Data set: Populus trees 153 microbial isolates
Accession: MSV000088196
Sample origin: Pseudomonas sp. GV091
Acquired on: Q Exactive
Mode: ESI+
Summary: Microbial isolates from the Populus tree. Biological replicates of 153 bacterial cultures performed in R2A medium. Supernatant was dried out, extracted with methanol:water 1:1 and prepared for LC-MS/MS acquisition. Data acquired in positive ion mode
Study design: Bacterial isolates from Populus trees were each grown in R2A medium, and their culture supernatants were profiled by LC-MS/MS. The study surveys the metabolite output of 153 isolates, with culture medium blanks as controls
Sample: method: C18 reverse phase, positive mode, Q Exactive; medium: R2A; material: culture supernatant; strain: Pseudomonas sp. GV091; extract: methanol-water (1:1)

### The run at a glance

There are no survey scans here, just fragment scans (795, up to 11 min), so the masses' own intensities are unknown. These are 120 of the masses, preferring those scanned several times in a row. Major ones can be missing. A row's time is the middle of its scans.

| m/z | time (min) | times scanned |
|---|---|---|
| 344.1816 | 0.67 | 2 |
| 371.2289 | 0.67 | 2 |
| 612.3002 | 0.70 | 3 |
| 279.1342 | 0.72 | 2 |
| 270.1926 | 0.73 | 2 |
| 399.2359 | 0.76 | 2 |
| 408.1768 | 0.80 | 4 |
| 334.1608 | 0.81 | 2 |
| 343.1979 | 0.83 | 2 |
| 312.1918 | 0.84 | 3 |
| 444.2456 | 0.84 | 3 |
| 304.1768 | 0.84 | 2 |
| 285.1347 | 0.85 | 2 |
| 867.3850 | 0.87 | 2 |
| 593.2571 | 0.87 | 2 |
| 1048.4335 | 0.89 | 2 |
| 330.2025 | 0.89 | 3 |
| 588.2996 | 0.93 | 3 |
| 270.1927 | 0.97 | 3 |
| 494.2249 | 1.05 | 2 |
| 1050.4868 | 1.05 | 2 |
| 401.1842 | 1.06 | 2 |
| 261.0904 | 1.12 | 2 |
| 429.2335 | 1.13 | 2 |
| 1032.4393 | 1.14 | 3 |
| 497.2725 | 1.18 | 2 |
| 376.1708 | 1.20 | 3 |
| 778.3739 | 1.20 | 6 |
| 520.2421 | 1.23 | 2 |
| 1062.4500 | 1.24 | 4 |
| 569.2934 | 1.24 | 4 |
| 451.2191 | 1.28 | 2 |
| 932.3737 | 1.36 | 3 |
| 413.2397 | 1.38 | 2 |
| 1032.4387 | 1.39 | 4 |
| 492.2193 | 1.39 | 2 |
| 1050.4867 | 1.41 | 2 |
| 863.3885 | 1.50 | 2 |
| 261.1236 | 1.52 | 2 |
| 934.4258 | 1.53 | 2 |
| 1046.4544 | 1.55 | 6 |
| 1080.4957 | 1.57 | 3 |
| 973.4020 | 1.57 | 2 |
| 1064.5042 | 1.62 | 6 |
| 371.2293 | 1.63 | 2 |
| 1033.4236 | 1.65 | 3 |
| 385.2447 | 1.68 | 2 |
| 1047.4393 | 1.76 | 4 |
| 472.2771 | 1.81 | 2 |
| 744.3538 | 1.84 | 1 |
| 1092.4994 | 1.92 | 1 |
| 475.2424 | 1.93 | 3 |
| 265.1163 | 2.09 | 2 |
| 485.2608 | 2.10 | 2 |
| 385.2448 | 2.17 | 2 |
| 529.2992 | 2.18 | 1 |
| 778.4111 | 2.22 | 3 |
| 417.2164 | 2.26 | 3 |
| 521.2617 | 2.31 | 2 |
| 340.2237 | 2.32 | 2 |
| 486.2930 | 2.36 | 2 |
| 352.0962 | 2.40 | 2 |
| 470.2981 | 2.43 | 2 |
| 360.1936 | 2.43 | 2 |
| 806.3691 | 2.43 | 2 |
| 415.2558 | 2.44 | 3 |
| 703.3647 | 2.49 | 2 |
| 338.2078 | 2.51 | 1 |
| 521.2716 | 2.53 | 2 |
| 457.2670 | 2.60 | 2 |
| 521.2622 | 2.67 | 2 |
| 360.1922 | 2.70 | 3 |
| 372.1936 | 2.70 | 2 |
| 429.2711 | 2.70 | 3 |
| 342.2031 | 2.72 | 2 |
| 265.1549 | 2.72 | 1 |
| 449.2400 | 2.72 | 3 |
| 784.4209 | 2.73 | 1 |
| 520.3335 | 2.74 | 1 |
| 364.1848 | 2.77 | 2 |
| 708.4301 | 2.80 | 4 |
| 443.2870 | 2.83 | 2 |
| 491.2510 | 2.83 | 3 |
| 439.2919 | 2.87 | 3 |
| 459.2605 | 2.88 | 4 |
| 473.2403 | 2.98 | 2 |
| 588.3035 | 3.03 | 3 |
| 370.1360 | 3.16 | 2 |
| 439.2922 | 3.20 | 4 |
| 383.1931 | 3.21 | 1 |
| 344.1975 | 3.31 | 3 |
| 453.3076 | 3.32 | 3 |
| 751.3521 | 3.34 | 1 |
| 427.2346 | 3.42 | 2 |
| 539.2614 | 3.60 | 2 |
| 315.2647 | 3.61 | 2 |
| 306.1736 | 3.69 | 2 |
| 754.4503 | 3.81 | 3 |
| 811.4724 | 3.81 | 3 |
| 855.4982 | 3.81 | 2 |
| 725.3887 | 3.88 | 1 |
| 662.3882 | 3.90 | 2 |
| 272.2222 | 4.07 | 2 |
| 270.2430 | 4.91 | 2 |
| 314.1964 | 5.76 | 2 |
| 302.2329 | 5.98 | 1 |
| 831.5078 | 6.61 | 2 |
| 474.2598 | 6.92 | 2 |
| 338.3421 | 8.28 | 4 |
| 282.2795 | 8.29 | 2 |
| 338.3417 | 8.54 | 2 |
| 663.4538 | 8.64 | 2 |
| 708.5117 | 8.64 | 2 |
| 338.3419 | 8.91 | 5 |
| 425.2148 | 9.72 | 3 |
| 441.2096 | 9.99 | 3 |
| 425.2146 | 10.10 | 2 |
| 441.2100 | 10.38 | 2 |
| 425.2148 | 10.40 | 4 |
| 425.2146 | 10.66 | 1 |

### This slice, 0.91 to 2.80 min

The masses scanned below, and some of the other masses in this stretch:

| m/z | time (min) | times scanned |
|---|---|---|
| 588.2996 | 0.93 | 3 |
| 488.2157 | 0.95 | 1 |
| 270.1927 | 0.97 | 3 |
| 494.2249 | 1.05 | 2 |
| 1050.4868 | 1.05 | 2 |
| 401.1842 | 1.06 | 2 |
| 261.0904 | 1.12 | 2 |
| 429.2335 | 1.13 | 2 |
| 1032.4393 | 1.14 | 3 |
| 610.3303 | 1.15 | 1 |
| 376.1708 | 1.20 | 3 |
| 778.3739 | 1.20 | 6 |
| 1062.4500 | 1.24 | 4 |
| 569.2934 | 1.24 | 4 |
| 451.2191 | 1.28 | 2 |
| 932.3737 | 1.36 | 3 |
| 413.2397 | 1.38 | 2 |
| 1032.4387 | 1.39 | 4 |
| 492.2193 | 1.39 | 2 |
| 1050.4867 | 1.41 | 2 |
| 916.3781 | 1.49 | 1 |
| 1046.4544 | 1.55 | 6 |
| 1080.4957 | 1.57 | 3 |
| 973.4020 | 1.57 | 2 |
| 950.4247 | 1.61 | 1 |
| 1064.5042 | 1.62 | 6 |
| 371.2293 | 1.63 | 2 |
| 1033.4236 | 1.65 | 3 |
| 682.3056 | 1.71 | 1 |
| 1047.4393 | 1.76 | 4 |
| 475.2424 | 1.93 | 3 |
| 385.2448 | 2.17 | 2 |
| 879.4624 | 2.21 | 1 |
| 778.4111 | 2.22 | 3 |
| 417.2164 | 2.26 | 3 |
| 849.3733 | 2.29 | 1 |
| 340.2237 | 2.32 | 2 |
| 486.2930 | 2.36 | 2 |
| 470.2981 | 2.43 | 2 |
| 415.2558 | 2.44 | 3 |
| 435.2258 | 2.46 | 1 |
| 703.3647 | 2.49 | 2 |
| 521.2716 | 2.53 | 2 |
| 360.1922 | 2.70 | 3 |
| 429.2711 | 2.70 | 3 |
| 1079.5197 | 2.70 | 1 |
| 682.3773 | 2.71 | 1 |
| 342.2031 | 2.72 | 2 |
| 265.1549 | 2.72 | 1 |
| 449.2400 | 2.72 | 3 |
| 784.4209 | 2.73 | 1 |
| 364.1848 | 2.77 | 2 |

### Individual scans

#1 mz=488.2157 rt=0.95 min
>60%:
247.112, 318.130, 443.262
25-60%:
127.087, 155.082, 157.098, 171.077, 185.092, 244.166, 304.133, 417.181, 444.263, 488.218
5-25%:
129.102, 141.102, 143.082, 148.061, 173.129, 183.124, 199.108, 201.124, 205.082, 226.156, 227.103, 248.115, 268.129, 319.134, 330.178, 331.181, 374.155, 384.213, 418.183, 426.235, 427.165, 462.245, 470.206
Fragments with one fitting formula: 171.077 C7H11N2O3+, 157.098 C7H13N2O2+, 155.082 C7H11N2O2+, 129.102 C6H13N2O+, 127.087 C6H11N2O+.

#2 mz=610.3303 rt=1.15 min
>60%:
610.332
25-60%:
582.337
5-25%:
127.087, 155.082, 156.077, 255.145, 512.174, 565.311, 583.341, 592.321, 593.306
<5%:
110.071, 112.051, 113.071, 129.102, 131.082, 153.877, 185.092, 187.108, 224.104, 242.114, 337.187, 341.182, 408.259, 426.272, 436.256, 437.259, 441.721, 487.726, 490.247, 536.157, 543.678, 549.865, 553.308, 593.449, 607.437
Losses from the precursor: H2O to 592.321, CO to 582.337. Fragments with one fitting formula: 156.077 C6H10N3O2+, 155.082 C7H11N2O2+, 129.102 C6H13N2O+, 127.087 C6H11N2O+, 110.071 C5H8N3+. Candidate ion formulas, none certain: C34H48N3O5S+ 0.33.

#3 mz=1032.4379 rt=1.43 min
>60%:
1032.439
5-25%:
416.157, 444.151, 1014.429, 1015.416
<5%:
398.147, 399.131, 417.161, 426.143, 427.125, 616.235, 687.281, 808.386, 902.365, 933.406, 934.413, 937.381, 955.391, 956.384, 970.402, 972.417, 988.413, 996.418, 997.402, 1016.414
Losses from the precursor: H2O to 1014.429, C2H4O2 to 972.417.

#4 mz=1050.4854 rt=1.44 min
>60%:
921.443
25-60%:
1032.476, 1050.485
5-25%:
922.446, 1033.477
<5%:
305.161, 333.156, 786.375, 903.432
Losses from the precursor: H2O to 1032.476, C5H7NO3 to 921.443.

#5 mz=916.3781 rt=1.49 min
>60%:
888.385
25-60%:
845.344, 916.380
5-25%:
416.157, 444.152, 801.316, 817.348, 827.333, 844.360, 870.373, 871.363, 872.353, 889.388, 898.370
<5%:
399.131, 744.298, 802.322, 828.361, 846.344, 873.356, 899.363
Losses from the precursor: H2O to 898.370, CO to 888.385, CH2O2 to 870.373.

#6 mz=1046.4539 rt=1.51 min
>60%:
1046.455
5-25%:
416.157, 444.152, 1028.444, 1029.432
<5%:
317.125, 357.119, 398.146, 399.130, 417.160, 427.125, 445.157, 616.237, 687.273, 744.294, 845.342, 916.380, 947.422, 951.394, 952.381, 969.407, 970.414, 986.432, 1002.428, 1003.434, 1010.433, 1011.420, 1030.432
Losses from the precursor: H2O to 1028.444, C2H4O2 to 986.432.

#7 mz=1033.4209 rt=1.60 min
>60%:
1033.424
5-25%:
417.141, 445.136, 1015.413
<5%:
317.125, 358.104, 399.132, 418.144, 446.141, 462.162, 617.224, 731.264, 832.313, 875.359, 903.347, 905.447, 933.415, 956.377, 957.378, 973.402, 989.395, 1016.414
Losses from the precursor: H2O to 1015.413, C2H4O2 to 973.402.

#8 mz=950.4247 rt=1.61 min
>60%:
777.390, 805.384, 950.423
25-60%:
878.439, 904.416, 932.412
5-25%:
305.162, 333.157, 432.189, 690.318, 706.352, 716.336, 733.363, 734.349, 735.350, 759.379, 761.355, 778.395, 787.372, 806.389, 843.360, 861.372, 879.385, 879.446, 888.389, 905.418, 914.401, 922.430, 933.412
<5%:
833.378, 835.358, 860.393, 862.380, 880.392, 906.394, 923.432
Losses from the precursor: H2O to 932.412, CO to 922.430.

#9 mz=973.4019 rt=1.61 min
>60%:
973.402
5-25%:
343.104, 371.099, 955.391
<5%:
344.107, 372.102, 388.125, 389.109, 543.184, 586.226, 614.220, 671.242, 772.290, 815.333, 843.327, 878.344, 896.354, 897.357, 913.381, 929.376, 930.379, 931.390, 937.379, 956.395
Losses from the precursor: H2O to 955.391, C2H4O2 to 913.381.

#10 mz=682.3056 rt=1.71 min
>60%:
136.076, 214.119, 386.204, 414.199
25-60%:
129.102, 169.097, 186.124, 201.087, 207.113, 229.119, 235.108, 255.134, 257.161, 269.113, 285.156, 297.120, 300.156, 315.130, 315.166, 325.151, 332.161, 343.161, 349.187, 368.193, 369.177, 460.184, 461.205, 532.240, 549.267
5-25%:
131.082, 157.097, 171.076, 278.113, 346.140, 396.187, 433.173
Fragments with one fitting formula: 171.076 C7H11N2O3+, 169.097 C8H13N2O2+, 157.097 C7H13N2O2+, 136.076 C8H10NO+, 129.102 C6H13N2O+.

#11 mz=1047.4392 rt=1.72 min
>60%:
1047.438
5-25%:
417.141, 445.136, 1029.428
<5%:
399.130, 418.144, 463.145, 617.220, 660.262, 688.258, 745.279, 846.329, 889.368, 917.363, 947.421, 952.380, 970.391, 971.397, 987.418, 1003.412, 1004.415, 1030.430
Losses from the precursor: H2O to 1029.428, C2H4O2 to 987.418.

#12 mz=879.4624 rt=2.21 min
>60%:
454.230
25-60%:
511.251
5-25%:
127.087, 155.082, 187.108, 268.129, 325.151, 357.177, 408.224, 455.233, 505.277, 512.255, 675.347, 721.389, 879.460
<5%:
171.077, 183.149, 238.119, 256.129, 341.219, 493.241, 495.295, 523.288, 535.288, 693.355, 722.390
Fragments with one fitting formula: 155.082 C7H11N2O2+, 127.087 C6H11N2O+.

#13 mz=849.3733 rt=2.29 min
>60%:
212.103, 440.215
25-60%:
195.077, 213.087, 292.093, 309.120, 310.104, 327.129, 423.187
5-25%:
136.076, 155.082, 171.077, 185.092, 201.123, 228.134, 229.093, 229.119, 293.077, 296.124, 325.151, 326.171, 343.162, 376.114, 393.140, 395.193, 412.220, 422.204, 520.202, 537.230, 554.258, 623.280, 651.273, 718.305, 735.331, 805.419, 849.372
Best ion formula, uncertain: C40H57N4O16+. This ion alone may not settle the call. Estimated probability 0.52.

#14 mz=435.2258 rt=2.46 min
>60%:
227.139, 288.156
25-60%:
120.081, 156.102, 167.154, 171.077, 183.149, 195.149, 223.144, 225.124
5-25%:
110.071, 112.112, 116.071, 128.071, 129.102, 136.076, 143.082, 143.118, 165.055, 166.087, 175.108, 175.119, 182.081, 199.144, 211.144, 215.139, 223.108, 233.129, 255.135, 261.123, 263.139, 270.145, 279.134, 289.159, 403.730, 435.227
Fragments with one fitting formula: 171.077 C7H11N2O3+, 167.154 C10H19N2+, 156.102 C8H14NO2+, 129.102 C6H13N2O+, 120.081 C8H10N+.

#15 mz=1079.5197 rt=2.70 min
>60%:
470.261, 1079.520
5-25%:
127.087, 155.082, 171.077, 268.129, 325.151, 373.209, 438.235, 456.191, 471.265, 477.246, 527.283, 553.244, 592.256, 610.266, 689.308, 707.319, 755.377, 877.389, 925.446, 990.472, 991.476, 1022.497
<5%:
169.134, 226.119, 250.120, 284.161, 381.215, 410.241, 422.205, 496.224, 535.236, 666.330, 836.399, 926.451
Best ion formula, uncertain: C47H75N12O15S+. Estimated probability 0.53.

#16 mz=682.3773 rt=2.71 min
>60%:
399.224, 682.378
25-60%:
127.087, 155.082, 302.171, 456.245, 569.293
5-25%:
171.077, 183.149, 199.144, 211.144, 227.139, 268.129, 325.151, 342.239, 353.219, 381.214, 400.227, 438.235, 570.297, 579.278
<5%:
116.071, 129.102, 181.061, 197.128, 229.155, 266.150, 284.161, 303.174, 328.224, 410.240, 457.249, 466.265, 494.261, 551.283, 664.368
Fragments with one fitting formula: 171.077 C7H11N2O3+, 155.082 C7H11N2O2+, 127.087 C6H11N2O+.

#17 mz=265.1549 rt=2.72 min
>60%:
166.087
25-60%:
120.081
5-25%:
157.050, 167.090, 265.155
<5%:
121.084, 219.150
[M+H]+ of C14H20N2O3; a weak lead is 2-(5-aminopentanoylamino)-3-phenylpropanoic acid, NCCCCC(=O)NC(Cc1ccccc1)C(=O)O or something close to it. Estimated probability 0.51. Likely class: Carboxylic acids and derivatives.
Ranked candidates for C14H20N2O3 [M+H]+:
- 2-(5-aminopentanoylamino)-3-phenylpropanoic acid, NCCCCC(=O)NC(Cc1ccccc1)C(=O)O 0.12
- 2-(4-aminopentanoylamino)-3-phenylpropanoic acid, CC(N)CCC(=O)NC(Cc1ccccc1)C(=O)O 0.11
- 2-[(4-amino-2-methylbutanoyl)amino]-3-phenylpropanoic acid, CC(CCN)C(=O)NC(Cc1ccccc1)C(=O)O 0.04
- other 0.73

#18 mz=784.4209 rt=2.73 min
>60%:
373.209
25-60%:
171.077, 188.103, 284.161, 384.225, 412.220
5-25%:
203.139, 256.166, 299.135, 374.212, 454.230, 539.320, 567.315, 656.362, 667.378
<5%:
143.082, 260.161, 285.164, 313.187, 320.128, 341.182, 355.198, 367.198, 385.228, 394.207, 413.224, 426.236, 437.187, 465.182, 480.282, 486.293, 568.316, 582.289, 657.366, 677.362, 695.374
Assigned ions: 284.161 C13H22N3O4+, 188.103 C7H14N3O3+, 171.077 C7H11N2O3+. Ion C34H58N9O12+, likely [M+H]+ of C34H57N9O12; structure open. Estimated probability 0.87.

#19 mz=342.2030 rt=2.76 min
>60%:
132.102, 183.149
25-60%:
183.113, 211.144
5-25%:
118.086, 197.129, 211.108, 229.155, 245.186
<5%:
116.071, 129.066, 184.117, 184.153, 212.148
Ion C16H28N3O5+, likely [M+H]+ of C16H27N3O5; structure open. Estimated probability 0.80.

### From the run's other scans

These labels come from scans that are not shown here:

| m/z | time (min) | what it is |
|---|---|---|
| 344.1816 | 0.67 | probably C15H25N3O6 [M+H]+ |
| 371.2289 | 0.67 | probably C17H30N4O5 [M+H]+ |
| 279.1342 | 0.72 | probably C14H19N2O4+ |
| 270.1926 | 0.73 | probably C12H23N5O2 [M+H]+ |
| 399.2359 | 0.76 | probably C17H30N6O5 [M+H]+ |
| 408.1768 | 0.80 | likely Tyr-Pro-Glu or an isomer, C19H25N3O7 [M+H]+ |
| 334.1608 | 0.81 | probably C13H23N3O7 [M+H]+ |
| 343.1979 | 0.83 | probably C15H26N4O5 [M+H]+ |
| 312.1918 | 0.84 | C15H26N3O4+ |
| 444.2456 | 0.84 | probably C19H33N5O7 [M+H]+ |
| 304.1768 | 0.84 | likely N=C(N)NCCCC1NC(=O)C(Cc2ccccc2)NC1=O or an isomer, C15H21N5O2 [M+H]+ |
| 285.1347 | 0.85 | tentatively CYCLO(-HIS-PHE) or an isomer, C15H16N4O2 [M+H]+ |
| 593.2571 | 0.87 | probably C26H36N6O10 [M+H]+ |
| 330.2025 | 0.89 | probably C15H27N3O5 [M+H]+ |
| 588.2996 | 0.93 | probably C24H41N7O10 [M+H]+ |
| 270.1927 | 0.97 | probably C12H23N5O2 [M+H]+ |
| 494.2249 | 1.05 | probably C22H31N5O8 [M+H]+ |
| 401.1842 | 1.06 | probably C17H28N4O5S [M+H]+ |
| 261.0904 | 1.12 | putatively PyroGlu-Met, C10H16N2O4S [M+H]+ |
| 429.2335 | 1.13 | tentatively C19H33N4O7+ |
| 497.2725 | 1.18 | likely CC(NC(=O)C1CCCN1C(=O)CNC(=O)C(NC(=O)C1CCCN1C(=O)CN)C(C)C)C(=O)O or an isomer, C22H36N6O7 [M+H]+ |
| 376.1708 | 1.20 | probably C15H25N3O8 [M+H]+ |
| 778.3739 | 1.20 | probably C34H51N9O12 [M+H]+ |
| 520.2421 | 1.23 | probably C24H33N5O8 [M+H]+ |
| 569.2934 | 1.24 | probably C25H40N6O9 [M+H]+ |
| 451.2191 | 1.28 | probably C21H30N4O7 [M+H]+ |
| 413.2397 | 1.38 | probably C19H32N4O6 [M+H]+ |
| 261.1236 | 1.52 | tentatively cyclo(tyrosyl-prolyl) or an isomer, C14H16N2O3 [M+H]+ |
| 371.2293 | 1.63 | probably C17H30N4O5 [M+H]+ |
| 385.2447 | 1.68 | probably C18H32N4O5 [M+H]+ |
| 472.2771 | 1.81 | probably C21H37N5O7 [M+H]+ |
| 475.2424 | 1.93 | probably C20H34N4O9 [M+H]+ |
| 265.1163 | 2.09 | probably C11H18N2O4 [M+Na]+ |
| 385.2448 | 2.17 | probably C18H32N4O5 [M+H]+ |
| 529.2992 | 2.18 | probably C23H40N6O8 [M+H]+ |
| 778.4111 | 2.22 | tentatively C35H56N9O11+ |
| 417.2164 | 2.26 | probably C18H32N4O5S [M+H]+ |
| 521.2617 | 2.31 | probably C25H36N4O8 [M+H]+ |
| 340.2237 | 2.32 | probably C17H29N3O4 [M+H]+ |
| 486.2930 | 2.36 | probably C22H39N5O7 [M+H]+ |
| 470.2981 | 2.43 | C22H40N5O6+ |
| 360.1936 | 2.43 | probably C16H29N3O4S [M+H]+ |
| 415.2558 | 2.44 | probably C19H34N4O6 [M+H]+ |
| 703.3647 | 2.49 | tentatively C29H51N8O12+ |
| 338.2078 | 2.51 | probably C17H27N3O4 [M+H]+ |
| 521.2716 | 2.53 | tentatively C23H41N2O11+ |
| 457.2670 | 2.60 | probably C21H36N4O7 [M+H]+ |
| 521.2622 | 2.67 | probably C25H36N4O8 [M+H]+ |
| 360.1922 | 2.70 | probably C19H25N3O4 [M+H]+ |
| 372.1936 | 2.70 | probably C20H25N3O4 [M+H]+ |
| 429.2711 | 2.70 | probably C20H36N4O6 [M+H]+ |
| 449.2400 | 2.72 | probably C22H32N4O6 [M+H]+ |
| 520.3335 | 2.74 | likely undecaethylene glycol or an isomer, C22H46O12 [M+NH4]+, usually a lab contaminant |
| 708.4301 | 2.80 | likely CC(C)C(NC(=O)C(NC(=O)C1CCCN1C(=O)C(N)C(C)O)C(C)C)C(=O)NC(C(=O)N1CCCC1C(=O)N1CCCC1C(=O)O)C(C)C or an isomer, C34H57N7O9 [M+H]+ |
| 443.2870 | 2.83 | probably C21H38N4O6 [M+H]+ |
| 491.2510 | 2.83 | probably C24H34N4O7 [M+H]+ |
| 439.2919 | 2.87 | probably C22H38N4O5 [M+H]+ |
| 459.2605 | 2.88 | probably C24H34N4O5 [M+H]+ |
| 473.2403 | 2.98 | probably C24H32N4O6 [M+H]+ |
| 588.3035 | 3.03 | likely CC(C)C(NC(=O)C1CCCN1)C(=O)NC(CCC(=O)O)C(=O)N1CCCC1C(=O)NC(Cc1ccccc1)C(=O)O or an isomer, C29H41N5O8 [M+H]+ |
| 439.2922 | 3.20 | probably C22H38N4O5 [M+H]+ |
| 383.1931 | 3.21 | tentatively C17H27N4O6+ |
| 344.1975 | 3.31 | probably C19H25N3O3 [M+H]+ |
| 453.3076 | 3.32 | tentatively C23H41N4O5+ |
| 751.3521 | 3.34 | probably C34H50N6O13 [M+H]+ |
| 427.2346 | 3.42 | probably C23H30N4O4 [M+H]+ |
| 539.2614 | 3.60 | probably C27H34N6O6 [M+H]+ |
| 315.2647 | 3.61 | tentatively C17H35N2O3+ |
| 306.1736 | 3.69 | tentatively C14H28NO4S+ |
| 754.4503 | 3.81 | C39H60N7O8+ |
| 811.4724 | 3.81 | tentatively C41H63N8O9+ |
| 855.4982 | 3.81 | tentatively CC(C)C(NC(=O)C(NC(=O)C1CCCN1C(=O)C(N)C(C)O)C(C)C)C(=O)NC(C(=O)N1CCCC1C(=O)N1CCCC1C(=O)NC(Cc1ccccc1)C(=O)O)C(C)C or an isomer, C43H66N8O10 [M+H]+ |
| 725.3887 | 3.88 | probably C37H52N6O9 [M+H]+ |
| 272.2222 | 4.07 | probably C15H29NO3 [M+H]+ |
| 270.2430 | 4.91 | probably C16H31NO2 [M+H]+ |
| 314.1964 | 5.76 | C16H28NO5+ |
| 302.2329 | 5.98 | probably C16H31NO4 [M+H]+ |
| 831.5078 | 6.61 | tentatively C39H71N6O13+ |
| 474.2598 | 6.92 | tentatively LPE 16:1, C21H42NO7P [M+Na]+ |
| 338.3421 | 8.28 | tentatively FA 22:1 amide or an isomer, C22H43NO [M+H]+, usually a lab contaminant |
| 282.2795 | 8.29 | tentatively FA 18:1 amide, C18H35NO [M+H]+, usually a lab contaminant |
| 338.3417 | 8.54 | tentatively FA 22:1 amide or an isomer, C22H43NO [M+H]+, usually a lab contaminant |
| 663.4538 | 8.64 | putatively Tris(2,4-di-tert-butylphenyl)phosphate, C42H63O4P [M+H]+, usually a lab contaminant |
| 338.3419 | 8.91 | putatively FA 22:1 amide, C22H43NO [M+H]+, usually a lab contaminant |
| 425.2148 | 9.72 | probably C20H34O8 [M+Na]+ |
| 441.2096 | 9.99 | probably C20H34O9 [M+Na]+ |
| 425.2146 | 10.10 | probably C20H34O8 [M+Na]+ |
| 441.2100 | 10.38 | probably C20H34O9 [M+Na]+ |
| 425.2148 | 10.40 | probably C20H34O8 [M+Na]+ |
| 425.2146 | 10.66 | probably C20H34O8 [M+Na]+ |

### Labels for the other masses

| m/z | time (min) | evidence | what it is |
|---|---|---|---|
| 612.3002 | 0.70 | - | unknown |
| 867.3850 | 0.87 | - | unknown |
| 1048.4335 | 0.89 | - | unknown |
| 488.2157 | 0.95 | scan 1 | unknown |
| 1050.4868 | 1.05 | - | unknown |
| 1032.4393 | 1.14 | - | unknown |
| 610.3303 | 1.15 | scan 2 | unknown |
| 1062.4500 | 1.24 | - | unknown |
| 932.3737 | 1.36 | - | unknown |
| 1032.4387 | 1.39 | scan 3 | unknown |
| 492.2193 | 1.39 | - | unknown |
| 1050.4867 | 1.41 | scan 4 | unknown |
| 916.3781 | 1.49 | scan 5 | unknown |
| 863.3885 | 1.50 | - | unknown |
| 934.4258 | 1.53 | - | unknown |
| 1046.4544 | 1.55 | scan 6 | unknown |
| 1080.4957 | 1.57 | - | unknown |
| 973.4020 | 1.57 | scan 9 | unknown |
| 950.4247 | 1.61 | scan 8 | unknown |
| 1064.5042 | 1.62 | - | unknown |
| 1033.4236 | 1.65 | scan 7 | unknown |
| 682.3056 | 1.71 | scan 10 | unknown |
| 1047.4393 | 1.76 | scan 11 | unknown |
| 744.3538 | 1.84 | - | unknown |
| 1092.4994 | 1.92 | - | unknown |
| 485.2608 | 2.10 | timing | probably [2M+H]+ of the molecule that gives 265.1163 (C11H18N2O4) |
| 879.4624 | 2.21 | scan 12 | unknown |
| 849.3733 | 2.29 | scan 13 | tentatively C40H57N4O16+ |
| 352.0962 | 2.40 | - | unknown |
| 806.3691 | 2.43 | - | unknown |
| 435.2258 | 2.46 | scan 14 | unknown |
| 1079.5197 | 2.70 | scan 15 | tentatively C47H75N12O15S+ |
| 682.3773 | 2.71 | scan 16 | unknown |
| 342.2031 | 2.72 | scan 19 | probably C16H27N3O5 [M+H]+ |
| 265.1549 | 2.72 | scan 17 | tentatively 2-(5-aminopentanoylamino)-3-phenylpropanoic acid or an isomer, C14H20N2O3 [M+H]+ |
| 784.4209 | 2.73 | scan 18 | probably C34H57N9O12 [M+H]+ |
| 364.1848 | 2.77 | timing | probably [M+Na]+ of the molecule that gives 342.2031 (C16H27N3O5) |
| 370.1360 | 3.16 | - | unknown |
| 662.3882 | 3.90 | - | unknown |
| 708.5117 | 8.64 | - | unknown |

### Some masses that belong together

- At 2.09 min, 2 masses probably come from one molecule, C11H18N2O4: 265.1163 [M+Na]+ and 485.2608 [2M+H]+.
- At 2.72 min, 2 masses probably come from one molecule, C16H27N3O5: 342.2031 [M+H]+ and 364.1848 [M+Na]+.